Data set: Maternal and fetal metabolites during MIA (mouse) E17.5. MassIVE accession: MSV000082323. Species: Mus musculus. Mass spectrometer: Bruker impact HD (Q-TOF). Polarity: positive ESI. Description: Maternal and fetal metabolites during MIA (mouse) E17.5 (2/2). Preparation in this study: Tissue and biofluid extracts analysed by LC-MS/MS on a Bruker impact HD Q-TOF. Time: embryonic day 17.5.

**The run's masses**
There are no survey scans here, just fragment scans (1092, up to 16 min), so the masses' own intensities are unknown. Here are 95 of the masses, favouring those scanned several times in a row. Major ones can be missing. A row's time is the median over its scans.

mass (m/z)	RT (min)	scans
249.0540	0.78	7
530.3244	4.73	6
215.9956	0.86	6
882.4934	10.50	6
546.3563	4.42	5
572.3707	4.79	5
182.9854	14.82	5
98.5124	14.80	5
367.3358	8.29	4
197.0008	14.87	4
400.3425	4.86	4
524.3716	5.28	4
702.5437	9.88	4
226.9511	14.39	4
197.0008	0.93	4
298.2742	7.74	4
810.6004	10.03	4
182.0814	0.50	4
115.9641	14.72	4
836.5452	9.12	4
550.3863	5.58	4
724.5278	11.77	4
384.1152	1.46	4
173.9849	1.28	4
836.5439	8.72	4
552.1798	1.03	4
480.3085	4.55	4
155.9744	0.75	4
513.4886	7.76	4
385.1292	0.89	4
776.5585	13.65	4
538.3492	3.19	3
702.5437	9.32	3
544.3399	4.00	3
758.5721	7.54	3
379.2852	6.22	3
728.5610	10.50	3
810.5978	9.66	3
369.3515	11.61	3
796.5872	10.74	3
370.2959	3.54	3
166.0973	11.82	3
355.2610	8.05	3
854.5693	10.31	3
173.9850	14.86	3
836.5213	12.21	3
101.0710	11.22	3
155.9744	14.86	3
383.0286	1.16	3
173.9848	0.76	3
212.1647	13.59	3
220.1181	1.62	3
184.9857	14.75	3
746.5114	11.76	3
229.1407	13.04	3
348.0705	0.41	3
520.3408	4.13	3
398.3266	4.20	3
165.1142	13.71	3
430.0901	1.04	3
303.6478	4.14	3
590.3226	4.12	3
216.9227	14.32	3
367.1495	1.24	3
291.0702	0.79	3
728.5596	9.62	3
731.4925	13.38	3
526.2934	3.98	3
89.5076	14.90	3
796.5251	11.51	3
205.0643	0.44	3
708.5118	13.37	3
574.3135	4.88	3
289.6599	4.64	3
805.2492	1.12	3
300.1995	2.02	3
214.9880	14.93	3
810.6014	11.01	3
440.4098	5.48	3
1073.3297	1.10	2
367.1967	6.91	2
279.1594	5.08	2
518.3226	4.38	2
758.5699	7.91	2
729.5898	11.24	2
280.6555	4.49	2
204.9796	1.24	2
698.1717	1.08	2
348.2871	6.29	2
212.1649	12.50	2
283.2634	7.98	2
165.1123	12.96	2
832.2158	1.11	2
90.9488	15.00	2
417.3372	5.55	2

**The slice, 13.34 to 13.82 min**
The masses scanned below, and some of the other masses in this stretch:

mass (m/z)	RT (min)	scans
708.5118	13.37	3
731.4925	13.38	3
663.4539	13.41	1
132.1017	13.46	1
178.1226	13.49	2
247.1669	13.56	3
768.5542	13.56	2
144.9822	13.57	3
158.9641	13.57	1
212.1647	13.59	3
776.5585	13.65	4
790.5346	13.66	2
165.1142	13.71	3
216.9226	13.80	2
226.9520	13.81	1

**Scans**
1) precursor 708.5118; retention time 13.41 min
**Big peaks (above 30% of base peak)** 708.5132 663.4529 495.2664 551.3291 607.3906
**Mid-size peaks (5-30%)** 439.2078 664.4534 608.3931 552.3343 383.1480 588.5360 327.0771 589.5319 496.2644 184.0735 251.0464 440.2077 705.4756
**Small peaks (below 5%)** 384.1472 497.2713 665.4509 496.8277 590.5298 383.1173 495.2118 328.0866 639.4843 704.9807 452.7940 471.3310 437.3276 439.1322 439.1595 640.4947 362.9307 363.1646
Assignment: Mass differences fit C2H7N to 663.4529. Candidate ion formulas, none certain: C44H71NO4P+ 0.13.

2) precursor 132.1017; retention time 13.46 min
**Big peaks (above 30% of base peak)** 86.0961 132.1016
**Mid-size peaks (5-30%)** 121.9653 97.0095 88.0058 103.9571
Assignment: Ion C6H14NO2+, likely [M+H]+ of C6H13NO2; structure open. Likely class: Carboxylic acids and derivatives.
Chance of each structure for C6H13NO2 [M+H]+:
  Leucine, CC(C)CC(N)C(=O)O 44%
  Isoleucine, CCC(C)C(N)C(=O)O 6%
  none of these 50%
Assigned peaks:
  132.1016 C6H14NO2+ (precursor)
  86.0961 C5H12N+ loss of CH2O2

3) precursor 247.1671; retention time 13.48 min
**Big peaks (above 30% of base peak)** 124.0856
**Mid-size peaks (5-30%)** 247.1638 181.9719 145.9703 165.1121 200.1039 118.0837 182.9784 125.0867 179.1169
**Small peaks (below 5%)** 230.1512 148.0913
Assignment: Ion formula probably C12H19N6+. A better scan would help confirm this.

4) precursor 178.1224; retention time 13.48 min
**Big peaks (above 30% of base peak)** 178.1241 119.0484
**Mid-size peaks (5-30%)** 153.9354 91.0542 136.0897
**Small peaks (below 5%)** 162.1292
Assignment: Mass differences fit C3H9N to 119.0484. Small ions: 91.0542 C7H7+. Possible markers: 91.0542 (benzyl or tropylium).

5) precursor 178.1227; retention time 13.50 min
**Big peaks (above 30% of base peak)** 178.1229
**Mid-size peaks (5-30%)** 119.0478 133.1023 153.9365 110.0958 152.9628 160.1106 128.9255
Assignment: Ion C11H16NO+, likely [M+H]+ of C11H15NO; structure open.

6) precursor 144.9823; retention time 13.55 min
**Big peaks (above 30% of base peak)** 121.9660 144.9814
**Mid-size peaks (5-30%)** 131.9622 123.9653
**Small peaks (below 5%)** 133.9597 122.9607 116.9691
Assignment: Reads as inorganic or metal-containing ion.

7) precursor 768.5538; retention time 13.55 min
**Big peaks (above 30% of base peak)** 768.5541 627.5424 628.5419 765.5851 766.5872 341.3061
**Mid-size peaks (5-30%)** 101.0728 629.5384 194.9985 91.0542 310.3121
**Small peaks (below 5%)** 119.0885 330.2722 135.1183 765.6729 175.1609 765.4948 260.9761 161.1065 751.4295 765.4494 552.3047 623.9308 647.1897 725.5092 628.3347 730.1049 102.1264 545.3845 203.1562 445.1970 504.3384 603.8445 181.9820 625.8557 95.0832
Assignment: Composition C43H79NO8P+; not identified further.

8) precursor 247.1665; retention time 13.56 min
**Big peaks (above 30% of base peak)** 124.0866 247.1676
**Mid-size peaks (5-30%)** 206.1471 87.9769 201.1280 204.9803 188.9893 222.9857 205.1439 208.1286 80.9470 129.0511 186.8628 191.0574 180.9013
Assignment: Ion formula probably C11H23N2O4+. A better scan would help confirm this. Some main peaks are unassigned, so the spectrum may be mixed.

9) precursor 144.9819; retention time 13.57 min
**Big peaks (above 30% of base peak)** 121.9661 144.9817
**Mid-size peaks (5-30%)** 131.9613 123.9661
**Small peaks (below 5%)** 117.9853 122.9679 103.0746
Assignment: Reads as inorganic or metal-containing ion.

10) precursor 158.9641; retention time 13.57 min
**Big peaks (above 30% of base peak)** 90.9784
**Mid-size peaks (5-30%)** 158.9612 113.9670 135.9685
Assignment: Reads as salt cluster ion. A better scan would help confirm this.

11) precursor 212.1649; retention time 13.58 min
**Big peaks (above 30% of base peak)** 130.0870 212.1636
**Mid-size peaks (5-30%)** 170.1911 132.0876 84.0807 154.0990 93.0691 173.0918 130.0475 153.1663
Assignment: Composition C12H22NO2+; not identified further. A better scan would help confirm this.
Chance of each structure for C12H21NO2 [M+H]+:
  1-(cyclohexylamino)cyclopentane-1-carboxylic acid, O=C(O)C1(NC2CCCCC2)CCCC1 12%
  none of these 88%
Assigned peaks:
  212.1636 C12H22NO2+ (precursor)
  130.0870 C6H12NO2+ loss of C6H10
  93.0691 C7H9+ loss of C5H13NO2
  84.0807 C5H10N+ loss of C7H12O2

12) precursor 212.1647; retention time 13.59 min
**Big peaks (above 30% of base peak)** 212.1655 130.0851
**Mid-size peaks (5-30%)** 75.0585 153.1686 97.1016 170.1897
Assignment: Composition C12H22NO2+; not identified further. A better scan would help confirm this.
Chance of each structure for C12H21NO2 [M+H]+:
  1-(cyclohexylamino)cyclopentane-1-carboxylic acid, O=C(O)C1(NC2CCCCC2)CCCC1 12%
  none of these 88%
Assigned peaks:
  212.1655 C12H22NO2+ (precursor)
  130.0851 C6H12NO2+ loss of C6H10
  97.1016 C7H13+ loss of C5H9NO2

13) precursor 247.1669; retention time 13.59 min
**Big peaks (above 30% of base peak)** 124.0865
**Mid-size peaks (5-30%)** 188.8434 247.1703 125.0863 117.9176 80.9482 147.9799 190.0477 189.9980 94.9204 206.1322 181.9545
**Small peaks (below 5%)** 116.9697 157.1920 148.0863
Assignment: Ion formula probably C12H19N6+. A better scan would help confirm this.
Assigned peaks:
  124.0865 C6H10N3+ loss of C6H9N3

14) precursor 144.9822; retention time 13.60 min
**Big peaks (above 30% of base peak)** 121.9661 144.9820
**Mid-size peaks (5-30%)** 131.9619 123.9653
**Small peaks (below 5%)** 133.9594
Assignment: Reads as inorganic or metal-containing ion.

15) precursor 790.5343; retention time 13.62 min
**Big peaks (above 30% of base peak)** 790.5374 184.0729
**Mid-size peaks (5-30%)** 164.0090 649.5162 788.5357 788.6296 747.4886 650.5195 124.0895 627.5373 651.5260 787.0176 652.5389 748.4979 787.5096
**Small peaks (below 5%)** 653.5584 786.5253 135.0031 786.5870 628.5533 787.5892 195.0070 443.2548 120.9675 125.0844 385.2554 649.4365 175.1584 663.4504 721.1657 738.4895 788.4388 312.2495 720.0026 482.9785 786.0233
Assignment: Ion formula probably C43H78NNaO8P+. A better scan would help confirm this.

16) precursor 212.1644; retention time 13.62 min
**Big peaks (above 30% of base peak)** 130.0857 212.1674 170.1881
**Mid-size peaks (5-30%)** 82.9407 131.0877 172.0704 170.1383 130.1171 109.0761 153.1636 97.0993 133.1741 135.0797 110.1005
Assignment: Small ions: 153.1636 C11H21+, 130.0857 C6H12NO2+.

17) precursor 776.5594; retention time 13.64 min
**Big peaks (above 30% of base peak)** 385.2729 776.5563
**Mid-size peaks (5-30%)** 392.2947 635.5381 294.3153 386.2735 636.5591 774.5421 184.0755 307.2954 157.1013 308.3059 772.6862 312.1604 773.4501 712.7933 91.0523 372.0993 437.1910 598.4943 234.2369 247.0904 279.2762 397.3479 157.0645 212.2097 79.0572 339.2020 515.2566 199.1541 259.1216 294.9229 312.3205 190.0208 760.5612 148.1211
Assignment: Composition C45H79NO7P+; not identified further. Likely class: Glycerophospholipids.
Assigned peaks:
  776.5563 C45H79NO7P+ (precursor)
  635.5381 C43H71O3+ loss of C2H8NO4P
  598.4943 C35H69NO4P+ loss of C10H10O3
  392.2947 C27H38NO+
  385.2729 C25H37O3+
  294.3153 C20H40N+
  184.0755 C12H10NO+
  157.1013 C12H13+
  157.0645 C11H9O+

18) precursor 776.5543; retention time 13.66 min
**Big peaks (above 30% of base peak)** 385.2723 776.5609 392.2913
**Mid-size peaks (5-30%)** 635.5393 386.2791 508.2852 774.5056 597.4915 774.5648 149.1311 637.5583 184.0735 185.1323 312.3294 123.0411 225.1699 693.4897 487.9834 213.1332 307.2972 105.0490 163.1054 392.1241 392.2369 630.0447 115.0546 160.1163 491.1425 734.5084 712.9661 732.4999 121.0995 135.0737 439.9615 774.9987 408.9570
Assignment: Small ions: 115.0546 C9H7+.

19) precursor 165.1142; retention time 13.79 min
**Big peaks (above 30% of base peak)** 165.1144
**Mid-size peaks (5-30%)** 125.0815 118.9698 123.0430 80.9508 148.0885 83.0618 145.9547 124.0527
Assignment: Ion formula probably C8H13N4+. A better scan would help confirm this.

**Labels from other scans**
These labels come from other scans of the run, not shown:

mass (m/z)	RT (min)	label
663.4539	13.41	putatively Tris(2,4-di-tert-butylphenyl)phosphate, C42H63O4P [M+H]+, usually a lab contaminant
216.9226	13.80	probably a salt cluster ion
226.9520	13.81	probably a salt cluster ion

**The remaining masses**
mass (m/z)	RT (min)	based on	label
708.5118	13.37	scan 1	unknown
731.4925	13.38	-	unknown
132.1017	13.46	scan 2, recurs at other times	probably C6H13NO2 [M+H]+ (perhaps background, or a peak's tail)
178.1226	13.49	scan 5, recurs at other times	probably C11H15NO [M+H]+ (perhaps background, or a peak's tail)
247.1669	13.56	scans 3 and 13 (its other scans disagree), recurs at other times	tentatively C12H19N6+ (perhaps background, or a peak's tail)
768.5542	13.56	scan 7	probably C43H79NO8P+
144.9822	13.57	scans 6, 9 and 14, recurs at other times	probably an inorganic or metal-containing ion (perhaps background, or a peak's tail)
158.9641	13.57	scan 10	probably a salt cluster ion
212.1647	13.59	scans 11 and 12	probably C12H22NO2+
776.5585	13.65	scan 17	C45H79NO7P+
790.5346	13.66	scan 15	tentatively C43H78NNaO8P+
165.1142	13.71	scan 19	tentatively C8H13N4+